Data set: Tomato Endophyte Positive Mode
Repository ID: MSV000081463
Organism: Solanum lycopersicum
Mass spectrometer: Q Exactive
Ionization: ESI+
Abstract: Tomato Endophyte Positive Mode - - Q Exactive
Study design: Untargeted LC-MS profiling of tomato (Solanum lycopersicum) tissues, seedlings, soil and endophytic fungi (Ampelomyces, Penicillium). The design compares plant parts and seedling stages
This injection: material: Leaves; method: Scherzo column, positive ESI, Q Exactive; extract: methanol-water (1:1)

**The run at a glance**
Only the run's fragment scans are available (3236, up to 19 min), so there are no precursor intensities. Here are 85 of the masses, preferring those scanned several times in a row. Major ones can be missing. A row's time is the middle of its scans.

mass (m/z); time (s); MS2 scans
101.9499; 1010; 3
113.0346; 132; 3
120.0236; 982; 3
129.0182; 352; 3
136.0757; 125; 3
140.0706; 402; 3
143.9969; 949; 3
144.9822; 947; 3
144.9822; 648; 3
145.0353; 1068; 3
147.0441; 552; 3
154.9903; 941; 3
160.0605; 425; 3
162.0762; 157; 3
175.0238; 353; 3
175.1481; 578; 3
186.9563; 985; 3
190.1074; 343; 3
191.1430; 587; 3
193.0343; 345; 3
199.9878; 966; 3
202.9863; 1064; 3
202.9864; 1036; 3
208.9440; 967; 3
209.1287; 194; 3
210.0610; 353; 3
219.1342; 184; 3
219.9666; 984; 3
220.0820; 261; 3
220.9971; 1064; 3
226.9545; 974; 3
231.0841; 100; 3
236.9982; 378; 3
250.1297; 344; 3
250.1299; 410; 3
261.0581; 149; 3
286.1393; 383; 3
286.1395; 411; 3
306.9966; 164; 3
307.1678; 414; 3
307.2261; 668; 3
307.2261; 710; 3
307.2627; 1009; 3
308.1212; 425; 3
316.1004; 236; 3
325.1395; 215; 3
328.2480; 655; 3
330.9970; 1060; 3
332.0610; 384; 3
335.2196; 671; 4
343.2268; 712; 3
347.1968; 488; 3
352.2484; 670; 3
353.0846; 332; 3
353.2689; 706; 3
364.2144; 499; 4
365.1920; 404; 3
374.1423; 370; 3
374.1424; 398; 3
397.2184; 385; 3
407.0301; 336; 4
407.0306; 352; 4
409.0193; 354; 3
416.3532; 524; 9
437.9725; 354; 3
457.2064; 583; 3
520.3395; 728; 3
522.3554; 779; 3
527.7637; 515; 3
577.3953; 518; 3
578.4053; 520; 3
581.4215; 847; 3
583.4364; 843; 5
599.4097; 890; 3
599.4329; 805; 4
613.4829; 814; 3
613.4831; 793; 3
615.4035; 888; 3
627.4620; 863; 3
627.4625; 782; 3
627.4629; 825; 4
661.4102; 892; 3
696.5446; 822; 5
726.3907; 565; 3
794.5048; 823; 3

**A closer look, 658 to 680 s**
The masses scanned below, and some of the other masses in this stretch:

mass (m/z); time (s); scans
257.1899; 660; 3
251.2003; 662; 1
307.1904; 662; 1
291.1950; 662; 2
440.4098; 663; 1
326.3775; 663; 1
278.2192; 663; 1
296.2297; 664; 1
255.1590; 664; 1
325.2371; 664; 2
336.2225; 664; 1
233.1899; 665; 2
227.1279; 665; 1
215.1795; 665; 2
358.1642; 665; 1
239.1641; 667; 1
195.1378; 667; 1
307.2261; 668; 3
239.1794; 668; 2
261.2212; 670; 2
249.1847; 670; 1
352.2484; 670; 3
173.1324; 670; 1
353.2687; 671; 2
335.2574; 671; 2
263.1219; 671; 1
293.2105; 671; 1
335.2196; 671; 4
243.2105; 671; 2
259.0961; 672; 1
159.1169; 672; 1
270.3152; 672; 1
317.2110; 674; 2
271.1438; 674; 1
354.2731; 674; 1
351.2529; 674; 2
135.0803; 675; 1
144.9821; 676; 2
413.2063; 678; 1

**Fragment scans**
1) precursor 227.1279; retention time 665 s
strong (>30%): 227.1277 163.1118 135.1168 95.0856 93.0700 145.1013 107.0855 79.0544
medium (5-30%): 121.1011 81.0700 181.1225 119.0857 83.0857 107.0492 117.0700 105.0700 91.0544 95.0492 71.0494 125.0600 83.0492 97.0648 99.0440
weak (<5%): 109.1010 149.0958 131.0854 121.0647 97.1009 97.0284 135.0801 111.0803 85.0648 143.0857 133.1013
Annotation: Level 3: related to the [M+H]+ ion of Dihydroactinidiolide, CC1(C)CCCC2(C)OC(=O)C=C12, with +CH2O2 (+46.0055 Da). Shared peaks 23, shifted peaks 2. Formula C12H18O4, [M+H]+. The formula is firmer than the structure.
Assigned peaks: 79.0544: C6H7+; 81.0700: C6H9+; 83.0492: C5H7O+; 91.0544: C7H7+; 93.0700: C7H9+; 95.0492: C6H7O+; 95.0856: C7H11+; 97.0648: C6H9O+; 99.0440: C5H7O2+; 105.0700: C8H9+; 107.0492: C7H7O+; 107.0855: C8H11+; 109.1010: C8H13+; 117.0700: C9H9+; 119.0857: C9H11+; 121.0647: C8H9O+; 121.1011: C9H13+; 125.0600: C7H9O2+; 135.1168: C10H15+ loss of C2H4O4; 145.1013: C11H13+; 163.1118: C11H15O+ loss of CH2O2 + H2O; 181.1225: C11H17O2+ loss of CH2O2; 227.1277: C12H19O4+ precursor

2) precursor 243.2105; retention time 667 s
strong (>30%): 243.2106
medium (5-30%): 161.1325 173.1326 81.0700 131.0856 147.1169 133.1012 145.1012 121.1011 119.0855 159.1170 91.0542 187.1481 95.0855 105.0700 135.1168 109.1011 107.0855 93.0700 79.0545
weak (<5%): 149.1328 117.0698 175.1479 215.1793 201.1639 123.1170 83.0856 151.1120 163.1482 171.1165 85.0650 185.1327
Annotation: Composition C18H27+; not identified further. (p = 1.00).
Assigned peaks: 79.0545: C6H7+; 81.0700: C6H9+; 83.0856: C6H11+; 91.0542: C7H7+; 93.0700: C7H9+; 95.0855: C7H11+; 105.0700: C8H9+; 107.0855: C8H11+; 109.1011: C8H13+; 117.0698: C9H9+; 119.0855: C9H11+; 121.1011: C9H13+; 123.1170: C9H15+; 131.0856: C10H11+; 133.1012: C10H13+; 135.1168: C10H15+; 145.1012: C11H13+ loss of C7H14; 147.1169: C11H15+ loss of C7H12; 149.1328: C11H17+ loss of C7H10; 159.1170: C12H15+ loss of C6H12; 161.1325: C12H17+ loss of C6H10; 173.1326: C13H17+ loss of C5H10; 175.1479: C13H19+ loss of C5H8; 187.1481: C14H19+ loss of C4H8; 201.1639: C15H21+ loss of C3H6; 215.1793: C16H23+ loss of C2H4; 243.2106: C18H27+ precursor

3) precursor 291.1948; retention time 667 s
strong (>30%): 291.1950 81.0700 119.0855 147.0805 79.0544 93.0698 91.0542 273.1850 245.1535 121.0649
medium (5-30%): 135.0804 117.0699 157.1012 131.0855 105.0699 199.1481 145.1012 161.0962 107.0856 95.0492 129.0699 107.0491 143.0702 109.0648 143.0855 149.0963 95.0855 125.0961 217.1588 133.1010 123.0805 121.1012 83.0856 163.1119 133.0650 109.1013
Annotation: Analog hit: 12,15-dihydroxy-7-methyl-8-oxabicyclo[11.3.0]hexadeca-2,10-dien-9-one | CC1CCCC=CC2CC(O)CC2C(O)C=CC(=O)O1 | [M+H-H2O]+ | delta +28.0313 | +C2H4. 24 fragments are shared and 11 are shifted. Ion formula C18H27O3+. The scaffold is a hypothesis.
Assigned peaks: 79.0544: C6H7+; 81.0700: C6H9+; 83.0856: C6H11+; 91.0542: C7H7+; 93.0698: C7H9+; 95.0492: C6H7O+; 95.0855: C7H11+; 105.0699: C8H9+; 107.0491: C7H7O+; 107.0856: C8H11+; 109.0648: C7H9O+; 109.1013: C8H13+; 117.0699: C9H9+; 119.0855: C9H11+; 121.0649: C8H9O+; 121.1012: C9H13+; 123.0805: C8H11O+; 129.0699: C10H9+; 131.0855: C10H11+; 133.0650: C9H9O+; 133.1010: C10H13+; 135.0804: C9H11O+; 143.0855: C11H11+; 145.1012: C11H13+; 147.0805: C10H11O+; 149.0963: C10H13O+; 157.1012: C12H13+; 161.0962: C11H13O+; 163.1119: C11H15O+; 199.1481: C15H19+ loss of C3H8O3; 217.1588: C15H21O+ loss of C3H6O2; 245.1535: C16H21O2+ loss of C2H6O; 273.1850: C18H25O2+ loss of H2O; 291.1950: C18H27O3+ precursor

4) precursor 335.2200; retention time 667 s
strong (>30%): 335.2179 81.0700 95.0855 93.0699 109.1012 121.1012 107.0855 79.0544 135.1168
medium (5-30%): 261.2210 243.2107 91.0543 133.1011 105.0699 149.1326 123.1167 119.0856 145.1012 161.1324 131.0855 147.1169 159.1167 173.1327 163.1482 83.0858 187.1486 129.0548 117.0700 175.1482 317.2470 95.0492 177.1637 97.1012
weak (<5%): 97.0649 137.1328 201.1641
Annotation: C18H32NaO4+; most likely C18H32O4 as [M+Na]+. No structure assigned. (p = 0.92).
Assigned peaks: 79.0544: C6H7+; 81.0700: C6H9+; 83.0858: C6H11+; 91.0543: C7H7+; 93.0699: C7H9+; 95.0492: C6H7O+; 95.0855: C7H11+; 97.0649: C6H9O+; 97.1012: C7H13+; 105.0699: C8H9+; 107.0855: C8H11+; 109.1012: C8H13+; 117.0700: C9H9+; 119.0856: C9H11+; 121.1012: C9H13+; 123.1167: C9H15+; 129.0548: C6H9O3+; 131.0855: C10H11+; 133.1011: C10H13+; 135.1168: C10H15+; 137.1328: C10H17+; 145.1012: C11H13+; 147.1169: C11H15+; 149.1326: C11H17+; 159.1167: C12H15+; 161.1324: C12H17+; 163.1482: C12H19+; 173.1327: C13H17+; 175.1482: C13H19+; 177.1637: C13H21+; 243.2107: C18H27+; 261.2210: C18H29O+; 335.2179: C18H32NaO4+ precursor

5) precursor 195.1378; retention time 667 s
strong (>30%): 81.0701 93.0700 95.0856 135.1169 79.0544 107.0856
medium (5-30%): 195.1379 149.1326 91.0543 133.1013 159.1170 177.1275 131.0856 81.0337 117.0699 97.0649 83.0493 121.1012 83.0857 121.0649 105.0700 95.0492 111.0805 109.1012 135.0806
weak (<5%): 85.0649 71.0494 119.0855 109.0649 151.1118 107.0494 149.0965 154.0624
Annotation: Composition C12H19O2+; not identified further. (p = 1.00).
Assigned peaks: 71.0494: C4H7O+; 79.0544: C6H7+; 81.0337: C5H5O+; 81.0701: C6H9+; 83.0493: C5H7O+; 83.0857: C6H11+; 85.0649: C5H9O+; 91.0543: C7H7+; 93.0700: C7H9+; 95.0492: C6H7O+; 95.0856: C7H11+; 97.0649: C6H9O+ loss of C6H10O; 105.0700: C8H9+ loss of C4H10O2; 107.0856: C8H11+ loss of C4H8O2; 109.1012: C8H13+ loss of C4H6O2; 111.0805: C7H11O+ loss of C5H8O; 117.0699: C9H9+; 121.0649: C8H9O+ loss of C4H10O; 121.1012: C9H13+ loss of C3H6O2; 131.0856: C10H11+; 133.1013: C10H13+ loss of C2H6O2; 135.0806: C9H11O+ loss of C3H8O; 135.1169: C10H15+ loss of C2H4O2; 149.1326: C11H17+ loss of CH2O2; 159.1170: C12H15+ loss of 2 H2O; 177.1275: C12H17O+ loss of H2O; 195.1379: C12H19O2+ precursor

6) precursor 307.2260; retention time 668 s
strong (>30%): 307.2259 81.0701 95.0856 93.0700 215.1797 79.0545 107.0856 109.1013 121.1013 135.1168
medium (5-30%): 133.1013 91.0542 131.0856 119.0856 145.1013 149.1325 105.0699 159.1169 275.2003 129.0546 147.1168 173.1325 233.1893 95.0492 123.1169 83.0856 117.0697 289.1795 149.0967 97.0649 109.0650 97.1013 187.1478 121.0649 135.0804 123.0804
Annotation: Composition C19H31O3+; not identified further. (p = 1.00).
Assigned peaks: 79.0545: C6H7+; 81.0701: C6H9+; 83.0856: C6H11+; 91.0542: C7H7+; 93.0700: C7H9+; 95.0492: C6H7O+; 95.0856: C7H11+; 97.0649: C6H9O+; 97.1013: C7H13+; 105.0699: C8H9+; 107.0856: C8H11+; 109.0650: C7H9O+; 109.1013: C8H13+; 117.0697: C9H9+; 119.0856: C9H11+; 121.0649: C8H9O+; 121.1013: C9H13+; 123.0804: C8H11O+; 123.1169: C9H15+; 129.0546: C6H9O3+; 131.0856: C10H11+; 133.1013: C10H13+; 135.0804: C9H11O+; 135.1168: C10H15+; 145.1013: C11H13+; 147.1168: C11H15+; 149.0967: C10H13O+; 149.1325: C11H17+; 159.1169: C12H15+; 173.1325: C13H17+; 187.1478: C14H19+; 215.1797: C16H23+ loss of C3H8O3; 233.1893: C16H25O+ loss of C3H6O2; 275.2003: C18H27O2+ loss of CH4O; 307.2259: C19H31O3+ precursor

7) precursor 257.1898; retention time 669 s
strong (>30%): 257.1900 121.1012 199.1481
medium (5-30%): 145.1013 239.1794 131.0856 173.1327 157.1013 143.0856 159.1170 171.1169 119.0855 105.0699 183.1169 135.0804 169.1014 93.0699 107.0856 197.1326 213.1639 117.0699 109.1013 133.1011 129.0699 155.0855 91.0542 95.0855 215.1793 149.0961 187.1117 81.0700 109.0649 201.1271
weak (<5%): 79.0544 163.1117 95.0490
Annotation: Composition C18H25O+; not identified further. (p = 1.00). Class: Prenol lipids.
Assigned peaks: 79.0544: C6H7+; 81.0700: C6H9+; 91.0542: C7H7+; 93.0699: C7H9+; 95.0490: C6H7O+; 95.0855: C7H11+; 105.0699: C8H9+; 107.0856: C8H11+; 109.0649: C7H9O+; 109.1013: C8H13+; 117.0699: C9H9+; 119.0855: C9H11+; 121.1012: C9H13+; 129.0699: C10H9+; 131.0856: C10H11+; 133.1011: C10H13+; 135.0804: C9H11O+; 143.0856: C11H11+; 145.1013: C11H13+; 149.0961: C10H13O+; 155.0855: C12H11+; 157.1013: C12H13+; 159.1170: C12H15+ loss of C6H10O; 163.1117: C11H15O+ loss of C7H10; 169.1014: C13H13+ loss of C5H12O; 171.1169: C13H15+ loss of C5H10O; 173.1327: C13H17+ loss of C5H8O; 183.1169: C14H15+ loss of C4H10O; 187.1117: C13H15O+ loss of C5H10; 197.1326: C15H17+ loss of C3H8O; 199.1481: C15H19+ loss of C3H6O; 201.1271: C14H17O+ loss of C4H8; 213.1639: C16H21+ loss of C2H4O; 215.1793: C16H23+ loss of C2H2O; 239.1794: C18H23+ loss of H2O; 257.1900: C18H25O+ precursor

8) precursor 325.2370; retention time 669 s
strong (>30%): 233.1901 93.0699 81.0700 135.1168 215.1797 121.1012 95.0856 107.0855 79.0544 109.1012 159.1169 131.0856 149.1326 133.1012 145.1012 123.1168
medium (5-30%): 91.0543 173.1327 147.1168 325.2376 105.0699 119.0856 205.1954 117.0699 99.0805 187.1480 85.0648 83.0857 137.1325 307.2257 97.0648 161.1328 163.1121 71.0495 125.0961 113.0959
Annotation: Composition C19H33O4+; not identified further. (p = 1.00).
Assigned peaks: 71.0495: C4H7O+; 79.0544: C6H7+; 81.0700: C6H9+; 83.0857: C6H11+; 85.0648: C5H9O+; 91.0543: C7H7+; 93.0699: C7H9+; 95.0856: C7H11+; 97.0648: C6H9O+; 99.0805: C6H11O+; 105.0699: C8H9+; 107.0855: C8H11+; 109.1012: C8H13+; 113.0959: C7H13O+; 117.0699: C9H9+; 119.0856: C9H11+; 121.1012: C9H13+; 123.1168: C9H15+; 125.0961: C8H13O+; 131.0856: C10H11+; 133.1012: C10H13+; 135.1168: C10H15+; 137.1325: C10H17+; 145.1012: C11H13+; 147.1168: C11H15+; 149.1326: C11H17+; 159.1169: C12H15+; 161.1328: C12H17+; 163.1121: C11H15O+; 173.1327: C13H17+; 205.1954: C15H25+; 215.1797: C16H23+; 233.1901: C16H25O+ loss of C3H8O3; 307.2257: C19H31O3+ loss of H2O; 325.2376: C19H33O4+ precursor

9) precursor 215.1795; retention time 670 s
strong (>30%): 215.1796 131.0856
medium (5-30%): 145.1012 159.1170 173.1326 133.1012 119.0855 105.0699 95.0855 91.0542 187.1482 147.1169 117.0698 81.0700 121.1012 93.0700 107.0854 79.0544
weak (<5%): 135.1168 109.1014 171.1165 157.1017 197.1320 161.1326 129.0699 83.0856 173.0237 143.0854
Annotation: Composition C16H23+; not identified further. (p = 1.00).
Assigned peaks: 79.0544: C6H7+; 81.0700: C6H9+; 91.0542: C7H7+; 93.0700: C7H9+; 95.0855: C7H11+; 105.0699: C8H9+; 107.0854: C8H11+; 109.1014: C8H13+; 117.0698: C9H9+ loss of C7H14; 119.0855: C9H11+ loss of C7H12; 121.1012: C9H13+ loss of C7H10; 131.0856: C10H11+ loss of C6H12; 133.1012: C10H13+ loss of C6H10; 135.1168: C10H15+ loss of C6H8; 145.1012: C11H13+ loss of C5H10; 147.1169: C11H15+ loss of C5H8; 157.1017: C12H13+ loss of C4H10; 159.1170: C12H15+ loss of C4H8; 161.1326: C12H17+ loss of C4H6; 171.1165: C13H15+ loss of C3H8; 173.1326: C13H17+ loss of C3H6; 187.1482: C14H19+ loss of C2H4; 215.1796: C16H23+ precursor

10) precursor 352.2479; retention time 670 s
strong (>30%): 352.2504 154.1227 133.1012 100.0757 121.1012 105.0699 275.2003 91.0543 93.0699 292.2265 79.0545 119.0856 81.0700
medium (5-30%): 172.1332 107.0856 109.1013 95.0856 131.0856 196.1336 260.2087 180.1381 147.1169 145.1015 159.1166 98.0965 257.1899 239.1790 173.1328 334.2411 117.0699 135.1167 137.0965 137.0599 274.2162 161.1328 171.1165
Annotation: Best ion formula, uncertain: C20H34NO4+. (p = 0.53).
Assigned peaks: 79.0545: C6H7+; 81.0700: C6H9+; 91.0543: C7H7+; 93.0699: C7H9+; 95.0856: C7H11+; 98.0965: C6H12N+; 100.0757: C5H10NO+; 105.0699: C8H9+; 107.0856: C8H11+; 109.1013: C8H13+; 117.0699: C9H9+; 119.0856: C9H11+; 121.1012: C9H13+; 131.0856: C10H11+; 133.1012: C10H13+; 135.1167: C10H15+; 137.0599: C8H9O2+; 137.0965: C9H13O+; 145.1015: C11H13+; 147.1169: C11H15+; 154.1227: C9H16NO+; 159.1166: C12H15+; 161.1328: C12H17+; 171.1165: C13H15+; 172.1332: C9H18NO2+; 173.1328: C13H17+; 180.1381: C11H18NO+; 196.1336: C11H18NO2+; 239.1790: C18H23+; 257.1899: C18H25O+; 274.2162: C18H28NO+ loss of C2H6O3; 275.2003: C18H27O2+ loss of C2H7NO2; 292.2265: C18H30NO2+ loss of C2H4O2; 352.2504: C20H34NO4+ precursor

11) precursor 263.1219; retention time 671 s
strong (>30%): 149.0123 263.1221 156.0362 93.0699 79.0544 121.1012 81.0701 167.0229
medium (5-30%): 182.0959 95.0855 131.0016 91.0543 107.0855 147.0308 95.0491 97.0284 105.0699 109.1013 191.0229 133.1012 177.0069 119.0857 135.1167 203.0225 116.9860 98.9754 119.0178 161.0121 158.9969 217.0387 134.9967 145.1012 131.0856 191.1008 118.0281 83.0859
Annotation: Low-mass fragments fit 145.1012 C11H13+, 135.1167 C10H15+, 133.1012 C10H13+, 131.0856 C10H11+, 121.1012 C9H13+, 119.0857 C9H11+, 109.1013 C8H13+, 107.0855 C8H11+, 105.0699 C8H9+, 97.0284 C5H5O2+, 95.0855 C7H11+, 93.0699 C7H9+, 91.0543 C7H7+, 83.0859 C6H11+, 81.0701 C6H9+, 79.0544 C6H7+. Commonly read as 91.0543 (benzyl or tropylium), though other structures fit. Formula: undetermined. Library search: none.

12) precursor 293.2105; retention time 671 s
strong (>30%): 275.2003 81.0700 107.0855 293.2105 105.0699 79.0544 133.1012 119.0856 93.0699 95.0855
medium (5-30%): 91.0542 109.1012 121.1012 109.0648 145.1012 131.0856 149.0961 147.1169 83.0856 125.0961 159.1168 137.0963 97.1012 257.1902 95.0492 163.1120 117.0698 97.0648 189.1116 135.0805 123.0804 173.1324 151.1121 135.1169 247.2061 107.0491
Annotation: Composition C18H29O3+; not identified further. (p = 1.00). Class: Fatty Acyls.
Assigned peaks: 79.0544: C6H7+; 81.0700: C6H9+; 83.0856: C6H11+; 91.0542: C7H7+; 93.0699: C7H9+; 95.0492: C6H7O+; 95.0855: C7H11+; 97.0648: C6H9O+; 97.1012: C7H13+; 105.0699: C8H9+; 107.0491: C7H7O+; 107.0855: C8H11+; 109.0648: C7H9O+; 109.1012: C8H13+; 117.0698: C9H9+; 119.0856: C9H11+; 121.1012: C9H13+; 123.0804: C8H11O+; 125.0961: C8H13O+; 131.0856: C10H11+; 133.1012: C10H13+; 135.0805: C9H11O+; 135.1169: C10H15+; 137.0963: C9H13O+; 145.1012: C11H13+; 147.1169: C11H15+; 149.0961: C10H13O+; 151.1121: C10H15O+; 159.1168: C12H15+; 163.1120: C11H15O+; 173.1324: C13H17+; 247.2061: C17H27O+ loss of CH2O2; 257.1902: C18H25O+ loss of 2 H2O; 275.2003: C18H27O2+ loss of H2O; 293.2105: C18H29O3+ precursor

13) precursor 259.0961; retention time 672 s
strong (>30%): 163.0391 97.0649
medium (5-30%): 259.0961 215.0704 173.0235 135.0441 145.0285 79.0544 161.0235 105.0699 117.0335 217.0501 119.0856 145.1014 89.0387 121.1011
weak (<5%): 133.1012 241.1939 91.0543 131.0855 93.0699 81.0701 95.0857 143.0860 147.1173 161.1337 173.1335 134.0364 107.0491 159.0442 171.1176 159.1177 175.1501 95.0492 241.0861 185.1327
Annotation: Composition C15H15O4+; not identified further. (p = 0.99).
Assigned peaks: 79.0544: C6H7+; 89.0387: C7H5+; 91.0543: C7H7+; 97.0649: C6H9O+; 105.0699: C8H9+; 117.0335: C8H5O+; 119.0856: C9H11+; 135.0441: C8H7O2+; 145.0285: C9H5O2+; 145.1014: C11H13+; 161.0235: C9H5O3+ loss of C6H10O; 163.0391: C9H7O3+ loss of C6H8O; 215.0704: C13H11O3+ loss of C2H4O; 217.0501: C12H9O4+ loss of C3H6; 259.0961: C15H15O4+ precursor

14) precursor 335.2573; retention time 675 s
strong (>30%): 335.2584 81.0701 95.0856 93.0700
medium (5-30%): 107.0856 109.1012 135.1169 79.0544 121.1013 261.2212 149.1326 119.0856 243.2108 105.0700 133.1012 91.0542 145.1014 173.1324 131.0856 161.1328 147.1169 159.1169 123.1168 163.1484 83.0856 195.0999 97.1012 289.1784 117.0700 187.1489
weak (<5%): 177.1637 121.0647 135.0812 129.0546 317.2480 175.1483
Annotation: Composition C21H35O3+; not identified further. (p = 1.00).
Assigned peaks: 79.0544: C6H7+; 81.0701: C6H9+; 83.0856: C6H11+; 91.0542: C7H7+; 93.0700: C7H9+; 95.0856: C7H11+; 97.1012: C7H13+; 105.0700: C8H9+; 107.0856: C8H11+; 109.1012: C8H13+; 117.0700: C9H9+; 119.0856: C9H11+; 121.0647: C8H9O+; 121.1013: C9H13+; 123.1168: C9H15+; 129.0546: C6H9O3+; 131.0856: C10H11+; 133.1012: C10H13+; 135.0812: C9H11O+; 135.1169: C10H15+; 145.1014: C11H13+; 147.1169: C11H15+; 149.1326: C11H17+; 159.1169: C12H15+; 161.1328: C12H17+; 163.1484: C12H19+; 173.1324: C13H17+; 175.1483: C13H19+; 177.1637: C13H21+; 187.1489: C14H19+; 243.2108: C18H27+ loss of C3H8O3; 261.2212: C18H29O+ loss of C3H6O2; 317.2480: C21H33O2+ loss of H2O; 335.2584: C21H35O3+ precursor

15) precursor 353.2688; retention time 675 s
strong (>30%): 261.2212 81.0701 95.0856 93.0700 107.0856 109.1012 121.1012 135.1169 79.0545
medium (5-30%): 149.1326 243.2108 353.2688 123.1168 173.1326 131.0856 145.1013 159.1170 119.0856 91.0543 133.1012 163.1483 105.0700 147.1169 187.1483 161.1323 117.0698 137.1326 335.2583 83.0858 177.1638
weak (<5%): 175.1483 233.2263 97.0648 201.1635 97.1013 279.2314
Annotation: Composition C21H37O4+; not identified further. (p = 1.00). Class: Fatty Acyls.
Assigned peaks: 79.0545: C6H7+; 81.0701: C6H9+; 83.0858: C6H11+; 91.0543: C7H7+; 93.0700: C7H9+; 95.0856: C7H11+; 105.0700: C8H9+; 107.0856: C8H11+; 109.1012: C8H13+; 117.0698: C9H9+; 119.0856: C9H11+; 121.1012: C9H13+; 123.1168: C9H15+; 131.0856: C10H11+; 133.1012: C10H13+; 135.1169: C10H15+; 137.1326: C10H17+; 145.1013: C11H13+; 147.1169: C11H15+; 149.1326: C11H17+; 159.1170: C12H15+; 161.1323: C12H17+; 163.1483: C12H19+; 173.1326: C13H17+; 175.1483: C13H19+; 177.1638: C13H21+; 187.1483: C14H19+; 243.2108: C18H27+; 261.2212: C18H29O+ loss of C3H8O3; 335.2583: C21H35O3+ loss of H2O; 353.2688: C21H37O4+ precursor

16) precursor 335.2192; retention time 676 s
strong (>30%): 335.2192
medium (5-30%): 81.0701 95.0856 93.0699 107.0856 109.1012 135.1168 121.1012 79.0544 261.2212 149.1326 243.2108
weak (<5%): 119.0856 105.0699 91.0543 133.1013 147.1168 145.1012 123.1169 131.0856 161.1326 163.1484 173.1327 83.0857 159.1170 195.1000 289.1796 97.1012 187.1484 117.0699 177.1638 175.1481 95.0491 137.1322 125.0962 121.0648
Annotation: C18H32NaO4+; most likely C18H32O4 as [M+Na]+. No structure assigned. (p = 0.92).
Assigned peaks: 79.0544: C6H7+; 81.0701: C6H9+; 83.0857: C6H11+; 91.0543: C7H7+; 93.0699: C7H9+; 95.0491: C6H7O+; 95.0856: C7H11+; 97.1012: C7H13+; 105.0699: C8H9+; 107.0856: C8H11+; 109.1012: C8H13+; 117.0699: C9H9+; 119.0856: C9H11+; 121.0648: C8H9O+; 121.1012: C9H13+; 123.1169: C9H15+; 125.0962: C8H13O+; 131.0856: C10H11+; 133.1013: C10H13+; 135.1168: C10H15+; 137.1322: C10H17+; 145.1012: C11H13+; 147.1168: C11H15+; 149.1326: C11H17+; 159.1170: C12H15+; 161.1326: C12H17+; 163.1484: C12H19+; 173.1327: C13H17+; 175.1481: C13H19+; 177.1638: C13H21+; 195.1000: C9H16NaO3+; 243.2108: C18H27+; 261.2212: C18H29O+; 335.2192: C18H32NaO4+ precursor

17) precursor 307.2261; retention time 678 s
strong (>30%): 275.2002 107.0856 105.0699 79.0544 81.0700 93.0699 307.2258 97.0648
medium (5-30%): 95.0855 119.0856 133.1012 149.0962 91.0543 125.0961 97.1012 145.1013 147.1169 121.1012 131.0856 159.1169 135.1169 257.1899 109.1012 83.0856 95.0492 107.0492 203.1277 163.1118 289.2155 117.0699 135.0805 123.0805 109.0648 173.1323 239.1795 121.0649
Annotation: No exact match. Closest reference: FA 18:2;O3 ([M+H-2H2O]+ 293.2111), shifted by +14.0157 (+CH2). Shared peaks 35, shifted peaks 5. That gives C19H31O3+. Most simply one more CH2 (methylated form or homolog), position undetermined.
Assigned peaks: 79.0544: C6H7+; 81.0700: C6H9+; 83.0856: C6H11+; 91.0543: C7H7+; 93.0699: C7H9+; 95.0492: C6H7O+; 95.0855: C7H11+; 97.0648: C6H9O+; 97.1012: C7H13+; 105.0699: C8H9+; 107.0492: C7H7O+; 107.0856: C8H11+; 109.0648: C7H9O+; 109.1012: C8H13+; 117.0699: C9H9+; 119.0856: C9H11+; 121.0649: C8H9O+; 121.1012: C9H13+; 123.0805: C8H11O+; 125.0961: C8H13O+; 131.0856: C10H11+; 133.1012: C10H13+; 135.0805: C9H11O+; 135.1169: C10H15+; 145.1013: C11H13+; 147.1169: C11H15+; 149.0962: C10H13O+; 159.1169: C12H15+; 163.1118: C11H15O+; 173.1323: C13H17+; 239.1795: C18H23+; 257.1899: C18H25O+; 275.2002: C18H27O2+ loss of CH4O; 289.2155: C19H29O2+ loss of H2O; 307.2258: C19H31O3+ precursor

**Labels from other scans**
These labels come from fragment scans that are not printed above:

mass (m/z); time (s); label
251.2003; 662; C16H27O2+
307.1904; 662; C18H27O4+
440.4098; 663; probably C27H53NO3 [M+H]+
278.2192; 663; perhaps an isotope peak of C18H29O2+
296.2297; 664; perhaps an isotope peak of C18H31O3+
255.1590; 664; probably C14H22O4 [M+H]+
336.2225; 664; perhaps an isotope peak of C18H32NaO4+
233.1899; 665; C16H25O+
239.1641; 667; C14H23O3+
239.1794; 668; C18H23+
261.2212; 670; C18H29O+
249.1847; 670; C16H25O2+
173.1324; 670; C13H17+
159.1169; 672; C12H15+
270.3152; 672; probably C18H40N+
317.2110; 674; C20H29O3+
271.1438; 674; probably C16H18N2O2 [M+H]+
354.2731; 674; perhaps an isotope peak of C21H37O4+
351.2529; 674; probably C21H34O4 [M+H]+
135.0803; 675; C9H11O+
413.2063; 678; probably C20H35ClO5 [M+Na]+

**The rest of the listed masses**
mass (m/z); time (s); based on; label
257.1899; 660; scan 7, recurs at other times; C18H25O+ (perhaps background, or a peak's tail)
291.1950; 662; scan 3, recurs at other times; C18H27O3+ (perhaps background, or a peak's tail)
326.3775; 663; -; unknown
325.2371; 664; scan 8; C19H33O4+
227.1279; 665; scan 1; probably C12H18O4 [M+H]+
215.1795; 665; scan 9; C16H23+
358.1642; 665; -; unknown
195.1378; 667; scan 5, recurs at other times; C12H19O2+ (perhaps background, or a peak's tail)
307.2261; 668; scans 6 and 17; C19H31O3+
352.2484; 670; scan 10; tentatively C20H34NO4+
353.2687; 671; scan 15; C21H37O4+
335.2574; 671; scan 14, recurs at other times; C21H35O3+ (perhaps background, or a peak's tail)
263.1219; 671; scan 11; unknown
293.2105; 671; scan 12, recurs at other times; C18H29O3+ (perhaps background, or a peak's tail)
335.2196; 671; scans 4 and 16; probably C18H32O4 [M+Na]+
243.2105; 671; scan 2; C18H27+
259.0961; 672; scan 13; C15H15O4+
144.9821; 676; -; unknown